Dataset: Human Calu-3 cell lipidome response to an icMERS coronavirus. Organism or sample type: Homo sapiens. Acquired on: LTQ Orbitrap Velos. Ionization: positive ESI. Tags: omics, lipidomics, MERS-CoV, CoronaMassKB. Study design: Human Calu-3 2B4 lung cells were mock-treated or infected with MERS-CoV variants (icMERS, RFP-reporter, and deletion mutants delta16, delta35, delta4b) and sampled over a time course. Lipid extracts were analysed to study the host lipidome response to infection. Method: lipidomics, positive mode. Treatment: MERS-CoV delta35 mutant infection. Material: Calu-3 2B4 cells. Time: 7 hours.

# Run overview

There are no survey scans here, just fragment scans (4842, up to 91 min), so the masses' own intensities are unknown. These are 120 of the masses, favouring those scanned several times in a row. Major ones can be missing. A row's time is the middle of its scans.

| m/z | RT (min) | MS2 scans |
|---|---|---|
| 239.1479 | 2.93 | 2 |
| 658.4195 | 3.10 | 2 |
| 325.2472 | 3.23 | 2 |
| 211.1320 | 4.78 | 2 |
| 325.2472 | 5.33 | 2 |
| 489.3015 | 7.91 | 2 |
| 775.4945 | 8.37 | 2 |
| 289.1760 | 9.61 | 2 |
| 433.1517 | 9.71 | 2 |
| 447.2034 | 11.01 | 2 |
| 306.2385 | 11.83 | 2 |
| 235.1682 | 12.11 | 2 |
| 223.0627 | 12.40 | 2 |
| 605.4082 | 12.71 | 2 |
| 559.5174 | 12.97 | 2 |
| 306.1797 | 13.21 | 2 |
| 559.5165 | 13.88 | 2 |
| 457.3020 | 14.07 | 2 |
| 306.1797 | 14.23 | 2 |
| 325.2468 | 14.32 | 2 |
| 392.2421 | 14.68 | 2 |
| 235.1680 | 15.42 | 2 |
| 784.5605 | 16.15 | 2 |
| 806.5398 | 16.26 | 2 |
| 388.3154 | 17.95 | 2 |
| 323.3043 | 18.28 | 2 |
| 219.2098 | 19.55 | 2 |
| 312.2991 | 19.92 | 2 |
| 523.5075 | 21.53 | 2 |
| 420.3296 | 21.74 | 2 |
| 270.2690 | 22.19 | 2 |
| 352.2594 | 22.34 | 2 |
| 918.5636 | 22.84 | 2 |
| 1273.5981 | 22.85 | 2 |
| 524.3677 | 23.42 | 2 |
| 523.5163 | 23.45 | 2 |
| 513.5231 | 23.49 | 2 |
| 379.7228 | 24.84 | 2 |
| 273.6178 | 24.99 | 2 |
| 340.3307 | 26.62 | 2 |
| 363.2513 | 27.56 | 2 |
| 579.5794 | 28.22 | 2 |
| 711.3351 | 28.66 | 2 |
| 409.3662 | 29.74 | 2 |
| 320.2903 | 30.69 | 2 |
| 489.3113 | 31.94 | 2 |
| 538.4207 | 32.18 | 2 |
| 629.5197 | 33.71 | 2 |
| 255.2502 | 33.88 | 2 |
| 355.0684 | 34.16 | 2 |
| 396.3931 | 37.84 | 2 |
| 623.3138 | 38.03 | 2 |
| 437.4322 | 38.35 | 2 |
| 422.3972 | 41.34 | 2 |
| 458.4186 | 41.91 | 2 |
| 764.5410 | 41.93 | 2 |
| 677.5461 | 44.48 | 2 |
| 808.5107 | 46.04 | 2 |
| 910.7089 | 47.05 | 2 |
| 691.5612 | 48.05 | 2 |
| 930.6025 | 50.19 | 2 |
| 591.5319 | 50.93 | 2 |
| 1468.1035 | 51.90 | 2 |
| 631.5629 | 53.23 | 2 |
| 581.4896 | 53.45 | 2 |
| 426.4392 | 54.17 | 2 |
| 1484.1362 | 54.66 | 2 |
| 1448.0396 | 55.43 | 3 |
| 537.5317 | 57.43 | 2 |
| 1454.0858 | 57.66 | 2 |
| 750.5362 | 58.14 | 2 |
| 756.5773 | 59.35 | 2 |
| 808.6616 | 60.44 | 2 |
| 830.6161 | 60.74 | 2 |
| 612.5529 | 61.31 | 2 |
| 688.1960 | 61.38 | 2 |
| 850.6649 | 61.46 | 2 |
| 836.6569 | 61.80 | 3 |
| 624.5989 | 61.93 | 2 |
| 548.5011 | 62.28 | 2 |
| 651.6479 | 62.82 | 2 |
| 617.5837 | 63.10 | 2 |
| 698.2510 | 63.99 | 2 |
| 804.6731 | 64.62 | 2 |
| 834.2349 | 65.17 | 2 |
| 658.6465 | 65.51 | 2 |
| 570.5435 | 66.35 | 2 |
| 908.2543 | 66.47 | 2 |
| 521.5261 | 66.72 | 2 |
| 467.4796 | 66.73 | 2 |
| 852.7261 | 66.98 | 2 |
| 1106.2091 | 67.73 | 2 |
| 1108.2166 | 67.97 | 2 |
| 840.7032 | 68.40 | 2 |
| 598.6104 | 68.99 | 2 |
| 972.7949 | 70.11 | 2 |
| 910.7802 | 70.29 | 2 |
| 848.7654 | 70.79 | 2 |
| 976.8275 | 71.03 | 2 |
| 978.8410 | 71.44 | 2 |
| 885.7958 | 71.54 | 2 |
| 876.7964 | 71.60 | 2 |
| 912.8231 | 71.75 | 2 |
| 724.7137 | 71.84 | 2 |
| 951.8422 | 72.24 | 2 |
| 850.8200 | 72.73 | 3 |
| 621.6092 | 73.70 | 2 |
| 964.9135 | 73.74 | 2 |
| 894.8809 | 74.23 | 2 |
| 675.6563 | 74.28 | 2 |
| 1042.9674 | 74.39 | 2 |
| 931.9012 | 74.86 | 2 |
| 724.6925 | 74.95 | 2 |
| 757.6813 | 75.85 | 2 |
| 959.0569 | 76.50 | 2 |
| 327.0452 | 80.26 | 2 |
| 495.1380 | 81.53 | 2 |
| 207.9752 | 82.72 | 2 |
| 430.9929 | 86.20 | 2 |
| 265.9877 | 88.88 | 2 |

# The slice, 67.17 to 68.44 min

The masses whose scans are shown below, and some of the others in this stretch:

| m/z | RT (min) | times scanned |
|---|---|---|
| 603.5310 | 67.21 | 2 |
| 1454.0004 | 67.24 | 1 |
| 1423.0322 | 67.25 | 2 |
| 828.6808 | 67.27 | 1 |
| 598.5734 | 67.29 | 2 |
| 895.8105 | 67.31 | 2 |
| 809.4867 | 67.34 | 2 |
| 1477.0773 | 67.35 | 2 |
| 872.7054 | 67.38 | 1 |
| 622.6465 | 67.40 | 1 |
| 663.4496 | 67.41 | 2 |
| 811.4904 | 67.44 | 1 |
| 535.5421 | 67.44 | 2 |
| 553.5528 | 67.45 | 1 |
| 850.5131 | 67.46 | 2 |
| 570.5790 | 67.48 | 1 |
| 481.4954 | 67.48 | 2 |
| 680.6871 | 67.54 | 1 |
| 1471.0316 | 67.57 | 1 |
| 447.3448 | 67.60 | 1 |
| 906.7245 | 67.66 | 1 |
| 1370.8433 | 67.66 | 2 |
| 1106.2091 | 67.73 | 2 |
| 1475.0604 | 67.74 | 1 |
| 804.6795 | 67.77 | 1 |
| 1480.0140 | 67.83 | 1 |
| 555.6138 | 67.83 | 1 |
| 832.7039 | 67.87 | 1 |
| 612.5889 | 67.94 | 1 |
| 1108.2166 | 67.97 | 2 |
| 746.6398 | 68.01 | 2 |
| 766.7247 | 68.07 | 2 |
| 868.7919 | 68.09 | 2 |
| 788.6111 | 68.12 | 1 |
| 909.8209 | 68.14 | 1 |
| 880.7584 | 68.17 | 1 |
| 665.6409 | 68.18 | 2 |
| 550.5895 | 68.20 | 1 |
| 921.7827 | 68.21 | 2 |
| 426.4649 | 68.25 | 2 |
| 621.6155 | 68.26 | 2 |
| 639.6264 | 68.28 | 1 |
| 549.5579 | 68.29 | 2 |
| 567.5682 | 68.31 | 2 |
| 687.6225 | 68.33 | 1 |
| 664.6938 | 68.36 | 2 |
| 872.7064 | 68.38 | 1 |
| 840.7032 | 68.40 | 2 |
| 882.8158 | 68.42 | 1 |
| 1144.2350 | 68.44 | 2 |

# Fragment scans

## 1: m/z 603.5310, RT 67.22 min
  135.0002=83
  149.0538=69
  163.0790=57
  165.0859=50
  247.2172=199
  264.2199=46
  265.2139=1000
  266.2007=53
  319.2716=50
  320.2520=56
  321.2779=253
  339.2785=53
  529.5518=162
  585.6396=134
The ion is C39H71O4+. This scan alone may not settle the call.

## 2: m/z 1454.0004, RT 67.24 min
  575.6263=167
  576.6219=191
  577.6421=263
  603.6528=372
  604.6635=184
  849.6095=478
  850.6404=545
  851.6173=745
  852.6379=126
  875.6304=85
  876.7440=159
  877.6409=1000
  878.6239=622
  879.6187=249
Tentative composition C79H146NaO17P2+. The selected precursor is its M+2 isotope peak.

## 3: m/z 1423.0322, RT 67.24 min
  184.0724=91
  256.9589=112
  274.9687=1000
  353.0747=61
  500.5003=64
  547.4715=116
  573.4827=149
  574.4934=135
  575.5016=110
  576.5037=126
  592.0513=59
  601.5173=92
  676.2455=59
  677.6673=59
Tentative composition C77H150NO17P2+.
Peak assignments:
- 353.0747 C9H23O10P2+
- 184.0724 C5H15NO4P+

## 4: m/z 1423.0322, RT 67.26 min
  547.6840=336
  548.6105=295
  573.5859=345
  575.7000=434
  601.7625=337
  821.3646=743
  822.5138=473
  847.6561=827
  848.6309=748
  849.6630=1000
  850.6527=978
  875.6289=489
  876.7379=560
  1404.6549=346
Tentative composition C77H150NO17P2+. Some main peaks are unassigned, so the spectrum may be mixed.

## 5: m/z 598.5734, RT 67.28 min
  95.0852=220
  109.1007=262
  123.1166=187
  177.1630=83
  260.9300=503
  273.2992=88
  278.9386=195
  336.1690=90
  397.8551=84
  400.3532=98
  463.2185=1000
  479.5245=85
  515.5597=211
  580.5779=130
Tentative composition C37H76NO4+.

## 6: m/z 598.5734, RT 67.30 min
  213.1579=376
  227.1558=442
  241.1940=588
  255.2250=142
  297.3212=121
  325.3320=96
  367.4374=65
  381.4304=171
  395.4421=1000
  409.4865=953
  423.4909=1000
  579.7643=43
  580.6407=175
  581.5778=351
Tentative composition C37H76NO4+.

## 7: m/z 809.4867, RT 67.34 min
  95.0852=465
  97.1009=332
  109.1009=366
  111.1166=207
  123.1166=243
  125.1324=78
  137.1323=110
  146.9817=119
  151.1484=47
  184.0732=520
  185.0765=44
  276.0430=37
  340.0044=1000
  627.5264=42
Small ions: 137.1323 C10H17+, 125.1324 C9H17+, 123.1166 C9H15+, 111.1166 C8H15+, 109.1009 C8H13+, 97.1009 C7H13+, 95.0852 C7H11+. No confident formula. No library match.

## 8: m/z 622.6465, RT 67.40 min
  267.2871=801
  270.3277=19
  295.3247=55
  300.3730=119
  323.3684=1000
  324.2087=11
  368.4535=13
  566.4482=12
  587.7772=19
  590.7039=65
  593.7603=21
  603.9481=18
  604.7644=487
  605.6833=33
Tentative composition C41H84NO2+. This scan alone may not settle the call.

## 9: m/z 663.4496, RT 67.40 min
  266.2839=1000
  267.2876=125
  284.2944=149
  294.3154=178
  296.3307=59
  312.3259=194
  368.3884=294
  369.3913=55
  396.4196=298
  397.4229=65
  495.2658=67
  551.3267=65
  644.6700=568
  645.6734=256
The ion is C42H64O4P+. This scan alone may not settle the call.

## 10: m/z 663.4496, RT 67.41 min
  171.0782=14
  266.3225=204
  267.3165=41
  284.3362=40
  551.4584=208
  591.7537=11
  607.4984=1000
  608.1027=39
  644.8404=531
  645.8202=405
Tentative composition C42H64O4P+. This scan alone may not settle the call. Some main peaks are unassigned, so the spectrum may be mixed.

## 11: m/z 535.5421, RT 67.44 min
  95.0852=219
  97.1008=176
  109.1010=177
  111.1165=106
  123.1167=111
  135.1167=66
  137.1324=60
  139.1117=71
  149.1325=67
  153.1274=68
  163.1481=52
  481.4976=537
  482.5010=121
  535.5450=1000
Likely inorganic or metal-containing ion. This scan alone may not settle the call.

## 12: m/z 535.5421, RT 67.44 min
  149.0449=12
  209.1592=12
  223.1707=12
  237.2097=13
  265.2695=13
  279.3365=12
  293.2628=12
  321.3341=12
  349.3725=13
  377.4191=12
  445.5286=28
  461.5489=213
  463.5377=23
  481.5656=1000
Likely inorganic or metal-containing ion. This scan alone may not settle the call.

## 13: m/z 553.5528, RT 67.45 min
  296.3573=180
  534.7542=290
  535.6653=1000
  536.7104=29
Likely inorganic or metal-containing ion.

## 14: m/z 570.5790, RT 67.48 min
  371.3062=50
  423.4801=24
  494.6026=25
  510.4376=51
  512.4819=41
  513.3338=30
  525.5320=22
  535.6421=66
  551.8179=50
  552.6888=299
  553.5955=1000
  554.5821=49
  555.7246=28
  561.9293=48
Tentative composition C36H76NO3+. This scan alone may not settle the call.

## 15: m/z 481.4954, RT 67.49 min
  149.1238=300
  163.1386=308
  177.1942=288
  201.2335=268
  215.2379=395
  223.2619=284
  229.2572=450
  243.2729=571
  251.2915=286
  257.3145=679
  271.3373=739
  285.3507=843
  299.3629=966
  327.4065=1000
Tentative composition C32H65O2+. This scan alone may not settle the call. Some main peaks are unassigned, so the spectrum may be mixed.

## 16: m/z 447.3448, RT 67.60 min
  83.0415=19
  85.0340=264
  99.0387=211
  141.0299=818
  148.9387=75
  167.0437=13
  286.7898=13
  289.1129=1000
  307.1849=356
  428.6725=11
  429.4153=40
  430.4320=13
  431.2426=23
Tentative composition C28H47O4+. This scan alone may not settle the call. Some main peaks are unassigned, so the spectrum may be mixed.

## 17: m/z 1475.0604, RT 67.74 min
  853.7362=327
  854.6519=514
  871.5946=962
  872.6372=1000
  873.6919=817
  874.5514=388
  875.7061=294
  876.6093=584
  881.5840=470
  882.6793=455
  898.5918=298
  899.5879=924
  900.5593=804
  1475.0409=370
Tentative composition C81H154NO17P2+. Some main peaks are unassigned, so the spectrum may be mixed.

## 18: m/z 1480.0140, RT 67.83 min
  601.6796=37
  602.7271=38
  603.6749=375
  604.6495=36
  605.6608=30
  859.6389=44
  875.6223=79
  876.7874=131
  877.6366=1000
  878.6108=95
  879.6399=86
Tentative composition C81H150NaO17P2+. This scan alone may not settle the call. Some main peaks are unassigned, so the spectrum may be mixed.

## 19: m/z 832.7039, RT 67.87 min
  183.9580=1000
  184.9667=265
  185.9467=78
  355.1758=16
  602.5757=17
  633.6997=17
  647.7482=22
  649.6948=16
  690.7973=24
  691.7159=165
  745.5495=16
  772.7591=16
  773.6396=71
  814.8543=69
Tentative composition C48H97NO7P+. The selected precursor is its M+2 isotope peak.

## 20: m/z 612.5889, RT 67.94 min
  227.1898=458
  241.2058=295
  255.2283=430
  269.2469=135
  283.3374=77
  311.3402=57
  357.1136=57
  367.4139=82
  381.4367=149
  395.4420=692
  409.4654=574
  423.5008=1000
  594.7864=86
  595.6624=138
Tentative composition C38H78NO4+.

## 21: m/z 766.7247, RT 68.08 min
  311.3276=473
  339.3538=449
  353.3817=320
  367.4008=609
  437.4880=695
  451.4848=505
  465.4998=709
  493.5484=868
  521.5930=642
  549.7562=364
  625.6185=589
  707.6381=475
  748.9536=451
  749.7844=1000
Tentative composition C48H96NO5+. Some main peaks are unassigned, so the spectrum may be mixed.

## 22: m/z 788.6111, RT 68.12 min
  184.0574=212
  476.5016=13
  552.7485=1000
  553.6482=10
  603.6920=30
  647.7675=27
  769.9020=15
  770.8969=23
Tentative composition C44H87NO8P+. Some main peaks are unassigned, so the spectrum may be mixed.

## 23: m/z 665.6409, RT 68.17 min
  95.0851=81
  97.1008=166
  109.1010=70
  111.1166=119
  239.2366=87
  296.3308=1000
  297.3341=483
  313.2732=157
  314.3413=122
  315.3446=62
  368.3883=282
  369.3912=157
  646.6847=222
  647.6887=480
Tentative composition C43H85O4+. This scan alone may not settle the call. Some main peaks are unassigned, so the spectrum may be mixed.

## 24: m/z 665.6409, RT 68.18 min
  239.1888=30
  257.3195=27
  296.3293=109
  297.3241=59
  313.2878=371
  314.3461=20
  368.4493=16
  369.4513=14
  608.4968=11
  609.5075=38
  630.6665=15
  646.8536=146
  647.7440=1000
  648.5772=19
Tentative composition C43H85O4+. This scan alone may not settle the call. Some main peaks are unassigned, so the spectrum may be mixed.

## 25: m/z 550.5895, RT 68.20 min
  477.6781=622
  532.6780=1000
Tentative composition C37H76NO+. This scan alone may not settle the call.

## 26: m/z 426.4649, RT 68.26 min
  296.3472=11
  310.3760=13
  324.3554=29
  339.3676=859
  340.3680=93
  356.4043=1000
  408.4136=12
The ion is C28H60NO+. This scan alone may not settle the call.

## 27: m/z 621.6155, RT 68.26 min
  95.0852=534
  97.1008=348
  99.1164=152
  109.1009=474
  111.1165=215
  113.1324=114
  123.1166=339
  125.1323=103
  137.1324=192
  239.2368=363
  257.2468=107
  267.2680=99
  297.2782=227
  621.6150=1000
Formula candidates: C41H81O3+ 0.85. The first would be C41H80O3 as [M+H]+. Assuming C41H81O3+: fragment formulas: 297.2782 C19H37O2+, 267.2680 C18H35O+, 257.2468 C16H33O2+, 239.2368 C16H31O+, 137.1324 C10H17+, 125.1323 C9H17+, 123.1166 C9H15+, 113.1324 C8H17+, 111.1165 C8H15+, 109.1009 C8H13+, 99.1164 C7H15+, 97.1008 C7H13+, 95.0852 C7H11+. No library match.

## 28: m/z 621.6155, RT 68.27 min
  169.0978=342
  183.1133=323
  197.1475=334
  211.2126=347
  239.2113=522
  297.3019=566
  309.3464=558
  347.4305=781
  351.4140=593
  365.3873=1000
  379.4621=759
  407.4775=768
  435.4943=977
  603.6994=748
No confident formula. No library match.

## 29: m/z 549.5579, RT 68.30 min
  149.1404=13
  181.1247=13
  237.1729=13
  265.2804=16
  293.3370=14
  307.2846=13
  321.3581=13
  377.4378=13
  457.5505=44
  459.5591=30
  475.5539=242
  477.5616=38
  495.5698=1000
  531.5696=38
Tentative composition C37H73O2+. This scan alone may not settle the call. Some main peaks are unassigned, so the spectrum may be mixed.

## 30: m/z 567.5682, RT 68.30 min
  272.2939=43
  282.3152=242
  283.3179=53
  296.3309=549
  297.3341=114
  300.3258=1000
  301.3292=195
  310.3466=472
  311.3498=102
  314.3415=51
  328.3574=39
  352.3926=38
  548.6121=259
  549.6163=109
Tentative composition C37H75O3+. This ion alone may not settle the call. Some main peaks are unassigned, so the spectrum may be mixed.

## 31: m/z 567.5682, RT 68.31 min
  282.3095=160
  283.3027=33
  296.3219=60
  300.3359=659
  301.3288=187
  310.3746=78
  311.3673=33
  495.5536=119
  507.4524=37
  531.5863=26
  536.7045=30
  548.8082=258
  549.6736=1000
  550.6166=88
Tentative composition C37H75O3+. This ion alone may not settle the call.

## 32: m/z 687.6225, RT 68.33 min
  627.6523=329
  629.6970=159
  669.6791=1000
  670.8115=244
Likely inorganic or metal-containing ion.

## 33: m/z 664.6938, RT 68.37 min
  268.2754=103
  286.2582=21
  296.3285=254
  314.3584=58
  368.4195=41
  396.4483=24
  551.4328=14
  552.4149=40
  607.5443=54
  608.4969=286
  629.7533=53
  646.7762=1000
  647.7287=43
The ion is C44H90NO2+. This scan alone may not settle the call. Some main peaks are unassigned, so the spectrum may be mixed.

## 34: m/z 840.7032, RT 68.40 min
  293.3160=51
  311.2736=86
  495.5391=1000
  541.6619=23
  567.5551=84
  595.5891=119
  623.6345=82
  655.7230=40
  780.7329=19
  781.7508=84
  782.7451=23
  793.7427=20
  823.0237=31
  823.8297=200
Tentative composition C53H94NO6+. This scan alone may not settle the call.
Peak assignments:
- 623.6345 C41H83O3+
- 311.2736 C23H35+

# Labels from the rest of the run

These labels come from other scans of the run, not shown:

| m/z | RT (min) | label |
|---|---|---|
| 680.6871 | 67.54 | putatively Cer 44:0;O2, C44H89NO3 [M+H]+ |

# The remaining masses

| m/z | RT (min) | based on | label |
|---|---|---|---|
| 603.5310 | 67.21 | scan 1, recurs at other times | probably C39H71O4+ (perhaps background, or a peak's tail) |
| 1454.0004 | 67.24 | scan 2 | perhaps an isotope peak of C79H146NaO17P2+ |
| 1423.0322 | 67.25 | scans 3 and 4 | tentatively C77H150NO17P2+ |
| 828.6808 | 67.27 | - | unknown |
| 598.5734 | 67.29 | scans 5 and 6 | tentatively C37H76NO4+ |
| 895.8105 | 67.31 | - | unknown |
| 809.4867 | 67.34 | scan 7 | unknown |
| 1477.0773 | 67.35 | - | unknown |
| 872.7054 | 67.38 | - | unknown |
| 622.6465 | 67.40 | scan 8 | tentatively C41H84NO2+ |
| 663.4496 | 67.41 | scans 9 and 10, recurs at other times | probably C42H64O4P+ (perhaps background, or a peak's tail) |
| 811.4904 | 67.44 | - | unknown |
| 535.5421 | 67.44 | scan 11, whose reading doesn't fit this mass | unknown |
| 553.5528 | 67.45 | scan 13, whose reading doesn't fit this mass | unknown |
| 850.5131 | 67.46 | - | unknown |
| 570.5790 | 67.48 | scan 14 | tentatively C36H76NO3+ |
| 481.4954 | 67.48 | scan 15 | tentatively C32H65O2+ (the spectrum may be mixed) |
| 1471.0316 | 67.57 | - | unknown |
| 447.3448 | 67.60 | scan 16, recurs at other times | tentatively C28H47O4+ (the spectrum may be mixed) (perhaps background, or a peak's tail) |
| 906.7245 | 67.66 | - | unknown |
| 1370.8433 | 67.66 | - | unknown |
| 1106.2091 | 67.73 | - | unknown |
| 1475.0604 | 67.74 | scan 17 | tentatively C81H154NO17P2+ (the spectrum may be mixed) |
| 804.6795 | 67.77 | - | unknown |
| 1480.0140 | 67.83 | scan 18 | tentatively C81H150NaO17P2+ (the spectrum may be mixed) |
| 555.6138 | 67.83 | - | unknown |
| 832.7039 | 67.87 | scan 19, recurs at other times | perhaps an isotope peak of C48H97NO7P+ (perhaps background, or a peak's tail) |
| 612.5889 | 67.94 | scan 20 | tentatively C38H78NO4+ |
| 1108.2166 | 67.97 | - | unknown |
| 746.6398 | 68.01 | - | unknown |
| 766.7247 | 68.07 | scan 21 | tentatively C48H96NO5+ (the spectrum may be mixed) |
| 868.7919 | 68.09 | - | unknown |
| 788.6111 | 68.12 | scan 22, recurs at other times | tentatively C44H87NO8P+ (the spectrum may be mixed) (perhaps background, or a peak's tail) |
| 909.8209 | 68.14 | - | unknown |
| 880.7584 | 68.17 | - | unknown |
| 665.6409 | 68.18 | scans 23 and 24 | tentatively C43H85O4+ (the spectrum may be mixed) |
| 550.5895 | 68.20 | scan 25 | tentatively C37H76NO+ |
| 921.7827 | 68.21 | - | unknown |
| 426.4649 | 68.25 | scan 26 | probably C28H60NO+ |
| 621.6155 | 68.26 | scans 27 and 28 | unknown |
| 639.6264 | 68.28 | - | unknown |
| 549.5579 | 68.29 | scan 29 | tentatively C37H73O2+ (the spectrum may be mixed) |
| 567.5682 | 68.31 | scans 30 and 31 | tentatively C37H75O3+ (the spectrum may be mixed) |
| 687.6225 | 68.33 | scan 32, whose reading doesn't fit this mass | unknown |
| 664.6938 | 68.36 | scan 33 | probably C44H90NO2+ (the spectrum may be mixed) |
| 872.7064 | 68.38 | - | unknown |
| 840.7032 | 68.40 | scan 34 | tentatively C53H94NO6+ |
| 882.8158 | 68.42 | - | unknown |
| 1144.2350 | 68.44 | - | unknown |